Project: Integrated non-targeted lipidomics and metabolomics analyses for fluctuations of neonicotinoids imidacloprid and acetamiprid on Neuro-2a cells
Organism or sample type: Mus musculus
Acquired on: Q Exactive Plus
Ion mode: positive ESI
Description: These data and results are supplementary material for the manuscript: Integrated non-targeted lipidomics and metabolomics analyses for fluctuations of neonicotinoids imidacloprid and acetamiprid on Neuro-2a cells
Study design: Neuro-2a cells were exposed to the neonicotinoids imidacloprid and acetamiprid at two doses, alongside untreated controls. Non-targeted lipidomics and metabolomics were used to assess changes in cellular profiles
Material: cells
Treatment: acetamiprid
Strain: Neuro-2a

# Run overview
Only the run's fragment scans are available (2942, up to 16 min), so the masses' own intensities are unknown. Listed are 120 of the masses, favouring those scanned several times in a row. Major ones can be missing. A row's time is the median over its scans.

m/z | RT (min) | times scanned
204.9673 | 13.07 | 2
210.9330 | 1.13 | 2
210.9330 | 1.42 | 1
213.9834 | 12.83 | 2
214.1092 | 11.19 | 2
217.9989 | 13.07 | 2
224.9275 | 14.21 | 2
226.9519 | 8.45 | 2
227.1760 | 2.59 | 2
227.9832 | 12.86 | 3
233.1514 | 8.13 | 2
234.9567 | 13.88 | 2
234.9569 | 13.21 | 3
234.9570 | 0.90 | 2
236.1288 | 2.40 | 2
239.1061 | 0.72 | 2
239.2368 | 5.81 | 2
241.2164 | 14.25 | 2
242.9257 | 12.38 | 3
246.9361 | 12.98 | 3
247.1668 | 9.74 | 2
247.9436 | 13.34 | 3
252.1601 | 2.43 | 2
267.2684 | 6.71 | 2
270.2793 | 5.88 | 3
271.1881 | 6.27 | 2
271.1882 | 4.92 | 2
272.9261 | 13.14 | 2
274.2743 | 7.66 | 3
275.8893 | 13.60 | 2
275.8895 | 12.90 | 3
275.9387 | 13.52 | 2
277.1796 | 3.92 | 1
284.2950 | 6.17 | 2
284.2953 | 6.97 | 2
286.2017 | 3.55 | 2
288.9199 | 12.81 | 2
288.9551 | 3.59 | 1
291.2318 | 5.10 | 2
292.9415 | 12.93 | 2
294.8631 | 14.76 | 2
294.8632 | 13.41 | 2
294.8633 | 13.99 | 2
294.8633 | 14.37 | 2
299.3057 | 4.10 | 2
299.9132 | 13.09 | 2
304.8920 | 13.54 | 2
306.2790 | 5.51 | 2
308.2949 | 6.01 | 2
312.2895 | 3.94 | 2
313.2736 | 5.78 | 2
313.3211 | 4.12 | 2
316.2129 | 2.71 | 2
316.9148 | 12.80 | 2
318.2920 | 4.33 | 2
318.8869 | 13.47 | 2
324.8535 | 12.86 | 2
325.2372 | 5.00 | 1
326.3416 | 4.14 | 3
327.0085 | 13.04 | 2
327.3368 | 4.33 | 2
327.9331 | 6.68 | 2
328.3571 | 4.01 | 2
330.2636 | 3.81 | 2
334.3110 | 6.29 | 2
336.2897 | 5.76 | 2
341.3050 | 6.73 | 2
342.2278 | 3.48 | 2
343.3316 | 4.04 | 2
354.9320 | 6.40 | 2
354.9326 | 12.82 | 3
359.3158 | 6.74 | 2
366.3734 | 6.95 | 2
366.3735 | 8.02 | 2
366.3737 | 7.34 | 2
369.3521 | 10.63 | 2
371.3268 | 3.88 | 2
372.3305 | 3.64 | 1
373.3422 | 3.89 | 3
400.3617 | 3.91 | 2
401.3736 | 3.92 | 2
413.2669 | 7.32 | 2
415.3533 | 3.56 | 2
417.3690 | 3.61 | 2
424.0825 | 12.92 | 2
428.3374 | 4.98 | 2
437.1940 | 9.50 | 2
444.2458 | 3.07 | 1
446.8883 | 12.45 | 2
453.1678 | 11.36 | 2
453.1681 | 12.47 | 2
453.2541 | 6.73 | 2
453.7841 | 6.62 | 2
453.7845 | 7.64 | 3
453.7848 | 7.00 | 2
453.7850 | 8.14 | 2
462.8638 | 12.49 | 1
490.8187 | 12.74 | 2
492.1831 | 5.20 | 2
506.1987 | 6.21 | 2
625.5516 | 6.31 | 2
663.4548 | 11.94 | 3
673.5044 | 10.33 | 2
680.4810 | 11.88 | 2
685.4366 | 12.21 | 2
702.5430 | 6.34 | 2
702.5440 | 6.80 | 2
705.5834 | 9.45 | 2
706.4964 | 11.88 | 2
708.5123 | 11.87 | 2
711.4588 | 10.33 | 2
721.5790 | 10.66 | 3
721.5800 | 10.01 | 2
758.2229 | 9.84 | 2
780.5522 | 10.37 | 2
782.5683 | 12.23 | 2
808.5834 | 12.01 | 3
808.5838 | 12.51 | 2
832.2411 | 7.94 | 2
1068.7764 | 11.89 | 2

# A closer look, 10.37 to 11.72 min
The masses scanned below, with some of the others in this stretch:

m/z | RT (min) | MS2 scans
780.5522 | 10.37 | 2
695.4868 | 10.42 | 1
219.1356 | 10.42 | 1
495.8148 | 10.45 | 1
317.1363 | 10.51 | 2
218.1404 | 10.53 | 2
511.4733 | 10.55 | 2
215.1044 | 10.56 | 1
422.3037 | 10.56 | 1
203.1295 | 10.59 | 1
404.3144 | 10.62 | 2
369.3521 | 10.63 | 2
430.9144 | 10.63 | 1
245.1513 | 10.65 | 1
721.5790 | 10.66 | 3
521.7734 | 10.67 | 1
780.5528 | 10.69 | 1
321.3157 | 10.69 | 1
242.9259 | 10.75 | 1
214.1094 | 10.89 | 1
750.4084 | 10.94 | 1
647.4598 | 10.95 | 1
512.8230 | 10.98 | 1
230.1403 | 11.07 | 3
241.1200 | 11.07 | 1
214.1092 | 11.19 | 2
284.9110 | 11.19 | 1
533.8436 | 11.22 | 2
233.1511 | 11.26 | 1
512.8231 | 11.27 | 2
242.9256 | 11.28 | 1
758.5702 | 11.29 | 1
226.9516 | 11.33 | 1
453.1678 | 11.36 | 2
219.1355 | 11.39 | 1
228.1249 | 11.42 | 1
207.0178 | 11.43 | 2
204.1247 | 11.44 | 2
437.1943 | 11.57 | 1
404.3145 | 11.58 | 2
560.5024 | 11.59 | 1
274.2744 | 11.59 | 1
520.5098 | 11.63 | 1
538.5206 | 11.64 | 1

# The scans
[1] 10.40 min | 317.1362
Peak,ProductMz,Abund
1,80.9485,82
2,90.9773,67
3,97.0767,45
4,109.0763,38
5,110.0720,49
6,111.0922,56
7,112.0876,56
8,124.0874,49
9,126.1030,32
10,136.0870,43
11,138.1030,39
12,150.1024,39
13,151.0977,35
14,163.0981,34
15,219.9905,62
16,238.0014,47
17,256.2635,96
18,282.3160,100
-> Low-mass fragments fit 150.1024 C8H12N3+, 138.1030 C7H12N3+, 136.0870 C7H10N3+, 126.1030 C6H12N3+, 124.0874 C6H10N3+, 111.0922 C6H11N2+, 109.0763 C6H9N2+, 97.0767 C5H9N2+.

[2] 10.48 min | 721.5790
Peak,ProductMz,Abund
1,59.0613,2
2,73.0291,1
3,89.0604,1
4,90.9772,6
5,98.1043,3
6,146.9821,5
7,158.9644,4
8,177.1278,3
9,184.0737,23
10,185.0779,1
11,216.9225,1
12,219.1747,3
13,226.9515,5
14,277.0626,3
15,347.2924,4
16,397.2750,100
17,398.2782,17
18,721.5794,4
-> Ion C42H82NaO5S+, likely [M+Na]+ of C42H82O5S; structure open. This ion alone may not settle the call.
Peaks: 397.2750: C21H42NaO3S+ | 721.5794: C42H82NaO5S+ (precursor)

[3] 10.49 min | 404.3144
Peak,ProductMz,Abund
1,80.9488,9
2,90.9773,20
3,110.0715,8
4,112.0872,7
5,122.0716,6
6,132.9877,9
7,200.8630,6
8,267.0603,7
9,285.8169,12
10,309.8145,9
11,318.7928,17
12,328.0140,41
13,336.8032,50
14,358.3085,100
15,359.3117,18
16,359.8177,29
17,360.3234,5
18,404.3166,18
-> Low-mass fragments fit 122.0716 C6H8N3+, 112.0872 C5H10N3+, 110.0715 C5H8N3+.

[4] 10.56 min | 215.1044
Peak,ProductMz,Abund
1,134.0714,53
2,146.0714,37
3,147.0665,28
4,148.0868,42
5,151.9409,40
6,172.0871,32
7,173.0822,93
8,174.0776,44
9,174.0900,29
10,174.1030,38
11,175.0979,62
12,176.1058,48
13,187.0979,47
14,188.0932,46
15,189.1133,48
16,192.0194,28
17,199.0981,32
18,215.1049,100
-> Ion formula probably C10H11N6+. The call may need more than this one scan.
Peaks: 134.0714: C7H8N3+ (C3H3N3 lost) | 146.0714: C8H8N3+ (C2H3N3 lost) | 147.0665: C7H7N4+ (C3H4N2 lost) | 148.0868: C8H10N3+ (C2HN3 lost) | 173.0822: C9H9N4+ (CH2N2 lost) | 174.0776: C8H8N5+ (C2H3N lost) | 174.0900: C9H10N4+• | 175.0979: C9H11N4+ (CN2 lost) | 188.0932: C9H10N5+ (HCN lost) | 215.1049: C10H11N6+ (precursor)

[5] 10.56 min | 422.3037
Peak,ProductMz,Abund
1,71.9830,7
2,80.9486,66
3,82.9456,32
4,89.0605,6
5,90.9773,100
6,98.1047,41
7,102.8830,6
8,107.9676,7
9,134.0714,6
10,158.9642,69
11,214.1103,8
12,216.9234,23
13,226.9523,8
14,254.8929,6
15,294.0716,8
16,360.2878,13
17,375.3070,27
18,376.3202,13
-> Low-mass fragments fit 134.0714 C7H8N3+, 89.0605 C4H9O2+.

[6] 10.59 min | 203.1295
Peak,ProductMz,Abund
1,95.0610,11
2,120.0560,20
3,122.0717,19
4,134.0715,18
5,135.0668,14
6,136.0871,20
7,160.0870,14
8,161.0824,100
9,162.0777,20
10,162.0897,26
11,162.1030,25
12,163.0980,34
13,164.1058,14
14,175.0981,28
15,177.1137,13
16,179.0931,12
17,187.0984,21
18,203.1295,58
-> Ion formula probably C11H15N4+. The call may need more than this one scan.
Peaks: 95.0610: C5H7N2+ | 120.0560: C6H6N3+ (C5H9N lost) | 122.0717: C6H8N3+ (C5H7N lost) | 134.0715: C7H8N3+ (C4H7N lost) | 135.0668: C6H7N4+ (C5H8 lost) | 136.0871: C7H10N3+ (C4H5N lost) | 160.0870: C9H10N3+ (C2H5N lost) | 161.0824: C8H9N4+ (C3H6 lost) | 162.0897: C8H10N4+• | 162.1030: C9H12N3+ (C2H3N lost) | 163.0980: C8H11N4+ (C3H4 lost) | 164.1058: C8H12N4+• | 175.0981: C9H11N4+ (C2H4 lost) | 187.0984: C10H11N4+ (CH4 lost) | 203.1295: C11H15N4+ (precursor)

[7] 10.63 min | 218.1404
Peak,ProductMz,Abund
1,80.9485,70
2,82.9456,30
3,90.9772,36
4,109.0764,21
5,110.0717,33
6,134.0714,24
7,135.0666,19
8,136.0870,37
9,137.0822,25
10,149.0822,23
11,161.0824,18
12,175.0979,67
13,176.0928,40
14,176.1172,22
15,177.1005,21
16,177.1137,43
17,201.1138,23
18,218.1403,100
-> Ion formula probably C11H16N5+.
Peaks: 109.0764: C6H9N2+ | 110.0717: C5H8N3+ | 134.0714: C7H8N3+ (C4H8N2 lost) | 135.0666: C6H7N4+ (C5H9N lost) | 136.0870: C7H10N3+ (C4H6N2 lost) | 137.0822: C6H9N4+ (C5H7N lost) | 149.0822: C7H9N4+ (C4H7N lost) | 161.0824: C8H9N4+ (C3H7N lost) | 175.0979: C9H11N4+ (C2H5N lost) | 176.0928: C8H10N5+ (C3H6 lost) | 201.1138: C11H13N4+ (NH3 lost) | 218.1403: C11H16N5+ (precursor)

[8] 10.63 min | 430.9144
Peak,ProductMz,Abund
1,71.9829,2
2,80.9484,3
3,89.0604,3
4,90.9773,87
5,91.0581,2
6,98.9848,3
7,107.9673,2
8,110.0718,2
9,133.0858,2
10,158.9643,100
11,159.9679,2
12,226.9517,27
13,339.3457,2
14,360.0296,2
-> Reads as salt cluster ion.

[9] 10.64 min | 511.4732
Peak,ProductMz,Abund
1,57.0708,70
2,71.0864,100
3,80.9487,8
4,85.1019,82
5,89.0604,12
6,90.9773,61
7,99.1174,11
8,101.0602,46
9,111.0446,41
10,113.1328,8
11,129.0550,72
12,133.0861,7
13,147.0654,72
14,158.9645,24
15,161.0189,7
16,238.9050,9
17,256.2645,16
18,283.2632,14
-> Composition C32H63O4+; not identified further. Class: Fatty Acyls. This scan alone may not settle the call.
Peaks: 57.0708: C4H9+ | 71.0864: C5H11+ | 85.1019: C6H13+ | 99.1174: C7H15+ | 101.0602: C5H9O2+ | 111.0446: C6H7O2+ | 113.1328: C8H17+ | 129.0550: C6H9O3+ | 147.0654: C6H11O4+ | 283.2632: C18H35O2+

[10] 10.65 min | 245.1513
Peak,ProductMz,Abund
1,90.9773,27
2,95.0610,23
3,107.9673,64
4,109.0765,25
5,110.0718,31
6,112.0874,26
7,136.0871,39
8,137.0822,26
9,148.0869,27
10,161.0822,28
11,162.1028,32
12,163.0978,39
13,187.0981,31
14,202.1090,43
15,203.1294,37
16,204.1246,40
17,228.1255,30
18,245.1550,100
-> Losses from the precursor: NH3 to 228.1255. Low-mass fragments fit 162.1028 C9H12N3+, 148.0869 C8H10N3+, 136.0871 C7H10N3+, 112.0874 C5H10N3+, 110.0718 C5H8N3+, 109.0765 C6H9N2+, 95.0610 C5H7N2+.

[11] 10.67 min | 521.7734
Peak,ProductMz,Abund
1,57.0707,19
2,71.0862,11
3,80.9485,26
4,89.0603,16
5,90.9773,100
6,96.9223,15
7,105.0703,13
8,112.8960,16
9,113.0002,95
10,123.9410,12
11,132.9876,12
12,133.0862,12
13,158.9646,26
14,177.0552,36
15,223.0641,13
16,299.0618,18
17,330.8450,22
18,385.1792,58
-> Low-mass fragments fit 133.0862 C6H13O3+, 105.0703 C8H9+, 89.0603 C4H9O2+, 71.0862 C5H11+, 57.0707 C4H9+.

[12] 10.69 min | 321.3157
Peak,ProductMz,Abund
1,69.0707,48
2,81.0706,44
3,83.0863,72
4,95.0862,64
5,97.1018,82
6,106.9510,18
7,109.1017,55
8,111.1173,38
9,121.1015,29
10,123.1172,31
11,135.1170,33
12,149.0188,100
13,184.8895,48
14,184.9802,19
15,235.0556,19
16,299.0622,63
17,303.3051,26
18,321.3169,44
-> Composition C22H41O+; not identified further.
Peaks: 69.0707: C5H9+ | 81.0706: C6H9+ | 83.0863: C6H11+ | 95.0862: C7H11+ | 97.1018: C7H13+ | 109.1017: C8H13+ | 111.1173: C8H15+ | 121.1015: C9H13+ | 123.1172: C9H15+ | 135.1170: C10H15+ | 303.3051: C22H39+ (H2O lost) | 321.3169: C22H41O+ (precursor)

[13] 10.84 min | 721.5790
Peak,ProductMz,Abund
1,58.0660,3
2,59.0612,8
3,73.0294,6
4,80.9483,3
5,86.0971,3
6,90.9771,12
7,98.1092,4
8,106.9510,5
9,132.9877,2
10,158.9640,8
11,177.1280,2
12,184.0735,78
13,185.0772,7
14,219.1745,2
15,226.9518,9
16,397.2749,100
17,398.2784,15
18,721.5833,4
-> Low-mass fragments fit 73.0294 C3H5O2+, 59.0612 C2H7N2+.

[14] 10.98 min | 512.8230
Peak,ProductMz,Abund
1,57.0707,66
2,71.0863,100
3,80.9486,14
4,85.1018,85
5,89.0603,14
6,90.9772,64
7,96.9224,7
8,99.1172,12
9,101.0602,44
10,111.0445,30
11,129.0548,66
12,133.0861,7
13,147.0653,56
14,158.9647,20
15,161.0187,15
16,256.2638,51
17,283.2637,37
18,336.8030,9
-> Low-mass fragments fit 111.0445 C6H7O2+, 101.0602 C5H9O2+, 99.1172 C7H15+, 89.0603 C4H9O2+, 85.1018 C6H13+, 71.0863 C5H11+, 57.0707 C4H9+.

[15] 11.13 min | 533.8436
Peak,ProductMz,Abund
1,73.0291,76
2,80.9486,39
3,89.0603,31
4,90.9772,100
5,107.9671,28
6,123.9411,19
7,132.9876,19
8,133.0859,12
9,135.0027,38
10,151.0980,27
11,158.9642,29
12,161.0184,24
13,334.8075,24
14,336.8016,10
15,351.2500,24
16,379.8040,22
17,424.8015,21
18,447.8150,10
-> Reads as inorganic or metal-containing ion.

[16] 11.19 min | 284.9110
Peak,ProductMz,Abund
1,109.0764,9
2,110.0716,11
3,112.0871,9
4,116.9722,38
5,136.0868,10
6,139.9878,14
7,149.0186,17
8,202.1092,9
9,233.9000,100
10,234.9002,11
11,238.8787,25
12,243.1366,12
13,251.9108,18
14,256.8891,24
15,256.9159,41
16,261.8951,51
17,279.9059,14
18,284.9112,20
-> Losses from the precursor: CO to 256.9159.

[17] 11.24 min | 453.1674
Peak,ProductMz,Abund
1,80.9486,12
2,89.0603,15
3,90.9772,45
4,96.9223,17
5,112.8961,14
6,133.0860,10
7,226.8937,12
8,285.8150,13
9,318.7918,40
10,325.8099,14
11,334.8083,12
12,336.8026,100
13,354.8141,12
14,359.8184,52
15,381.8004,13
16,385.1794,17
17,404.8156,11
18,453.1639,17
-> Low-mass fragments fit 89.0603 C4H9O2+.

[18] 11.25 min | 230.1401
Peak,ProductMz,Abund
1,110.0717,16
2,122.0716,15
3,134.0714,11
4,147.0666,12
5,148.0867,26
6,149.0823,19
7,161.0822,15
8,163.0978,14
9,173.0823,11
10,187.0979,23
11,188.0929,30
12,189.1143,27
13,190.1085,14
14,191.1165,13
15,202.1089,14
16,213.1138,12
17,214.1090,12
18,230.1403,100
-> Ion formula probably C12H16N5+.
Peaks: 110.0717: C5H8N3+ | 122.0716: C6H8N3+ | 134.0714: C7H8N3+ (C5H8N2 lost) | 147.0666: C7H7N4+ (C5H9N lost) | 148.0867: C8H10N3+ (C4H6N2 lost) | 149.0823: C7H9N4+ (C5H7N lost) | 161.0822: C8H9N4+ (C4H7N lost) | 163.0978: C8H11N4+ (C4H5N lost) | 173.0823: C9H9N4+ (C3H7N lost) | 187.0979: C10H11N4+ (C2H5N lost) | 188.0929: C9H10N5+ (C3H6 lost) | 189.1143: C10H13N4+ (C2H3N lost) | 190.1085: C9H12N5+ (C3H4 lost) | 191.1165: C9H13N5+• | 202.1089: C10H12N5+ (C2H4 lost) | 213.1138: C12H13N4+ (NH3 lost) | 214.1090: C11H12N5+ (CH4 lost) | 230.1403: C12H16N5+ (precursor)

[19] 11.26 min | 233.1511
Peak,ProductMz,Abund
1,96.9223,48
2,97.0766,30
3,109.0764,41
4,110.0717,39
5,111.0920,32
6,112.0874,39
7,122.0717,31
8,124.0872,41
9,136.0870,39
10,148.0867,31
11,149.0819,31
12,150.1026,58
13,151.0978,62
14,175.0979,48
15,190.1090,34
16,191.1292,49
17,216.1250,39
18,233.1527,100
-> Ion formula probably C11H17N6+. The call may need more than this one scan.
Peaks: 97.0766: C5H9N2+ | 109.0764: C6H9N2+ | 110.0717: C5H8N3+ | 111.0920: C6H11N2+ | 112.0874: C5H10N3+ | 122.0717: C6H8N3+ | 124.0872: C6H10N3+ | 136.0870: C7H10N3+ (C4H7N3 lost) | 148.0867: C8H10N3+ (C3H7N3 lost) | 149.0819: C7H9N4+ (C4H8N2 lost) | 150.1026: C8H12N3+ (C3H5N3 lost) | 151.0978: C7H11N4+ (C4H6N2 lost) | 175.0979: C9H11N4+ (C2H6N2 lost) | 190.1090: C9H12N5+ (C2H5N lost) | 191.1292: C10H15N4+ (CH2N2 lost) | 216.1250: C11H14N5+ (NH3 lost) | 233.1527: C11H17N6+ (precursor)

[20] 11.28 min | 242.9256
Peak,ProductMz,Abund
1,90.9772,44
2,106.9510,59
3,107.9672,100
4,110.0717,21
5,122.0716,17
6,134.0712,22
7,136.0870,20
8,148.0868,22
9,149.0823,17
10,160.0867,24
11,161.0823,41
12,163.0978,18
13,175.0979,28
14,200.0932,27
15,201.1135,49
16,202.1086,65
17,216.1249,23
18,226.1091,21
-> Unknown.

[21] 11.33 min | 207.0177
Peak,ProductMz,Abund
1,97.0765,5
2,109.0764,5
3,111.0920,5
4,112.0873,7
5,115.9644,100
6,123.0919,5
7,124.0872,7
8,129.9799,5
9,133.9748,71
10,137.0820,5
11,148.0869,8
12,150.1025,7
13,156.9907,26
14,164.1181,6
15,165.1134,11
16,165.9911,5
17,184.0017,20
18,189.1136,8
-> No confident match or formula.

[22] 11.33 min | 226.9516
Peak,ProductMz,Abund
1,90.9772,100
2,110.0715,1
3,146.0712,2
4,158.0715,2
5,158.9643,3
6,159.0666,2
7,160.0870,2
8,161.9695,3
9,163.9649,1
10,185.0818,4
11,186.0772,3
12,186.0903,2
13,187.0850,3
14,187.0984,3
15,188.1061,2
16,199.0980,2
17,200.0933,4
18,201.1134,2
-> Reads as salt cluster ion.

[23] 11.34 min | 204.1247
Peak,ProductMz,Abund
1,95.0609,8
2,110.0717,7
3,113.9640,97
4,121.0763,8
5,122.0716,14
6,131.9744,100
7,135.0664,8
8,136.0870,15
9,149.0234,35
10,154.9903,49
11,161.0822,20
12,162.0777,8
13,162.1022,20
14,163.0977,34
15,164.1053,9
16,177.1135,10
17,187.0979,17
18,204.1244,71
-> Ion formula probably C10H14N5+. The call may need more than this one scan. Much of the strong signal is not assigned to this ion.

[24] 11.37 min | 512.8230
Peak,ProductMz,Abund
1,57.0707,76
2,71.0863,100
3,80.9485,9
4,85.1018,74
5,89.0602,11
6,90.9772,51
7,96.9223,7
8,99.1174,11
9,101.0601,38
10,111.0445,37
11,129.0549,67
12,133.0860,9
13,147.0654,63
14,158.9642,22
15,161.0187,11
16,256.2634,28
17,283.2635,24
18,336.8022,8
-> Low-mass fragments fit 129.0549 C6H9O3+, 111.0445 C6H7O2+, 101.0601 C5H9O2+, 99.1174 C7H15+, 89.0602 C4H9O2+, 85.1018 C6H13+, 71.0863 C5H11+, 57.0707 C4H9+.

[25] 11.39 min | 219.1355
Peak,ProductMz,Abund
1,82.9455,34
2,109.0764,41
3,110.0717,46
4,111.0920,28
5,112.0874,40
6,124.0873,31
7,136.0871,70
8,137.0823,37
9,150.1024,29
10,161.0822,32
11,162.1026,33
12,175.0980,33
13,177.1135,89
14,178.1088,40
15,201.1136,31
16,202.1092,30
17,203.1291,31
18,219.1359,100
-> Ion formula probably C10H15N6+. This ion alone may not settle the call.
Peaks: 109.0764: C6H9N2+ | 110.0717: C5H8N3+ | 111.0920: C6H11N2+ | 112.0874: C5H10N3+ | 124.0873: C6H10N3+ (C4H5N3 lost) | 136.0871: C7H10N3+ (C3H5N3 lost) | 137.0823: C6H9N4+ (C4H6N2 lost) | 150.1024: C8H12N3+ (C2H3N3 lost) | 161.0822: C8H9N4+ (C2H6N2 lost) | 162.1026: C9H12N3+ (CH3N3 lost) | 175.0980: C9H11N4+ (CH4N2 lost) | 178.1088: C8H12N5+ (C2H3N lost) | 202.1092: C10H12N5+ (NH3 lost) | 219.1359: C10H15N6+ (precursor)

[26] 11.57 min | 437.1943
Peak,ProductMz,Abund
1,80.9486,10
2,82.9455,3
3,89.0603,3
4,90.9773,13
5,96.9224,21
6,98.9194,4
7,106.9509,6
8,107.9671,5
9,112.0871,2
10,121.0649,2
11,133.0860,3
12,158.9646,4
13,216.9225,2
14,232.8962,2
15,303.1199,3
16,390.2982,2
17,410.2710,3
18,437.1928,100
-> Low-mass fragments fit 112.0871 C5H10N3+, 89.0603 C4H9O2+.

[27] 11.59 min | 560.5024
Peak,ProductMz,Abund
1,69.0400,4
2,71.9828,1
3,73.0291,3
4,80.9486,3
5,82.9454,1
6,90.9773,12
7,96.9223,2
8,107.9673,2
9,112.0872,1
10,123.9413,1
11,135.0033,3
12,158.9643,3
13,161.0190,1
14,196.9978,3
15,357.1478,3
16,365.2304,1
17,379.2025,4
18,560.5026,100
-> Composition C34H67NNaO3+; not identified further. This ion alone may not settle the call.

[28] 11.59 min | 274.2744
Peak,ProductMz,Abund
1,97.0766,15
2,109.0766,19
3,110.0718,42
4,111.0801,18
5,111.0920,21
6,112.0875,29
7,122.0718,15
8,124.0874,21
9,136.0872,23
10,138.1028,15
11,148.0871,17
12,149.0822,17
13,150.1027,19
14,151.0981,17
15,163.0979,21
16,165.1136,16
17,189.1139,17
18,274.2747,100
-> Ion formula probably C16H36NO2+.

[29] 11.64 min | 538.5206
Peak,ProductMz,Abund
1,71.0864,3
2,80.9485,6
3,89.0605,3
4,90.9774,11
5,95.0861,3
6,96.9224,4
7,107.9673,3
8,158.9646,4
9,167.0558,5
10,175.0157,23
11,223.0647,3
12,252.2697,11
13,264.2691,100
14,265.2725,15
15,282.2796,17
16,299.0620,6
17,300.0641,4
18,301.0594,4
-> Fragments are those of a ceramide. Mass fits Cer 18:1;O2/16:0, C34H67NO3, as [M+H]+.
Peaks: 252.2697: C17H34N+ | 264.2691: C18H34N+ | 282.2796: C18H36NO+

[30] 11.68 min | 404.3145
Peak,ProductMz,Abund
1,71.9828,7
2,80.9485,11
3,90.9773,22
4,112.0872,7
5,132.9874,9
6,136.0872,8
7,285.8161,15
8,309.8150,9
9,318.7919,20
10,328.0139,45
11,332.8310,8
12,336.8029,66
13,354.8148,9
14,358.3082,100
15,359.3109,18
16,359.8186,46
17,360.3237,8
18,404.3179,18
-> Low-mass fragments fit 136.0872 C7H10N3+, 112.0872 C5H10N3+.

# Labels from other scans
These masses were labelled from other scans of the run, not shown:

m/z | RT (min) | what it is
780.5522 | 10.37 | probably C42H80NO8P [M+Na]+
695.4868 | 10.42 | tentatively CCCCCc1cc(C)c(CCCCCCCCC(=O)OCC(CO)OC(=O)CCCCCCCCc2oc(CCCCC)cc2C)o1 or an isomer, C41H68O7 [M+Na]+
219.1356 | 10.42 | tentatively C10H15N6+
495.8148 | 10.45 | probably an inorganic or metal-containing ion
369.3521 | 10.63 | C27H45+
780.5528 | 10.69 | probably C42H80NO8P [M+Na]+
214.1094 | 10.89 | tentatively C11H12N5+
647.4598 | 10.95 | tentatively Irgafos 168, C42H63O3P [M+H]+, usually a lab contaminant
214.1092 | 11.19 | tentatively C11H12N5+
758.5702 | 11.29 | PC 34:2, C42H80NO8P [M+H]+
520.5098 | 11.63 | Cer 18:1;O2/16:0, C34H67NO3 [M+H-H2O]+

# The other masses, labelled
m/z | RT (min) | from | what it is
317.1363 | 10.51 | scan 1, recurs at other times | no label (perhaps background, or a peak's tail)
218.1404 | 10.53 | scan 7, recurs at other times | tentatively C11H16N5+ (perhaps background, or a peak's tail)
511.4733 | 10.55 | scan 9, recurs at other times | probably C32H63O4+ (perhaps background, or a peak's tail)
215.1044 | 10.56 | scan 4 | tentatively C10H11N6+
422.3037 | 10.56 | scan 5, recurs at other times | no label (perhaps background, or a peak's tail)
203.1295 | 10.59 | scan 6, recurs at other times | tentatively C11H15N4+ (perhaps background, or a peak's tail)
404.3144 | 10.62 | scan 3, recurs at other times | no label (perhaps background, or a peak's tail)
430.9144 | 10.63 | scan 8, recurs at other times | probably a salt cluster ion (perhaps background, or a peak's tail)
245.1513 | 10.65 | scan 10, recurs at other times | no label (perhaps background, or a peak's tail)
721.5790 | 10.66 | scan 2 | probably C42H82O5S [M+Na]+
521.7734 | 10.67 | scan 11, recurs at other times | no label (perhaps background, or a peak's tail)
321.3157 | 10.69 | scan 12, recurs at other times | C22H41O+ (perhaps background, or a peak's tail)
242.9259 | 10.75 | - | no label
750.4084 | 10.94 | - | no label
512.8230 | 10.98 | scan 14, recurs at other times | no label (perhaps background, or a peak's tail)
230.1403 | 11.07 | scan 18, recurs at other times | tentatively C12H16N5+ (perhaps background, or a peak's tail)
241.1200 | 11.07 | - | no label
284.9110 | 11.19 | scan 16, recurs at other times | no label (perhaps background, or a peak's tail)
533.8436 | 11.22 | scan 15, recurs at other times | probably an inorganic or metal-containing ion (perhaps background, or a peak's tail)
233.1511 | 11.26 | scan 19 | tentatively C11H17N6+
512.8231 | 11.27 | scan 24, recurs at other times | no label (perhaps background, or a peak's tail)
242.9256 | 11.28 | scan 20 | no label
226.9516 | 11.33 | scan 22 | probably a salt cluster ion
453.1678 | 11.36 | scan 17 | no label
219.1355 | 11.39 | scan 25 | tentatively C10H15N6+
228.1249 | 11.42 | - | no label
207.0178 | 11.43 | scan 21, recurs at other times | no label (perhaps background, or a peak's tail)
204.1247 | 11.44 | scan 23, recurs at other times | tentatively C10H14N5+ (the spectrum may be mixed) (perhaps background, or a peak's tail)
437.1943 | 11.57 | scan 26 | no label
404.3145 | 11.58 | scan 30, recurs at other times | no label (perhaps background, or a peak's tail)
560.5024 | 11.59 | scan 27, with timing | probably [M+Na]+ of the molecule that gives 538.5206 (Cer 18:1;O2/16:0)
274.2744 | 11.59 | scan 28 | tentatively C16H36NO2+
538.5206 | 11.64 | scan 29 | Cer 18:1;O2/16:0, C34H67NO3 [M+H]+

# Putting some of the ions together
- At 11.64 min, 2 masses probably come from one molecule, Cer 18:1;O2/16:0 (C34H67NO3): 538.5206 [M+H]+ and 560.5024 [M+Na]+.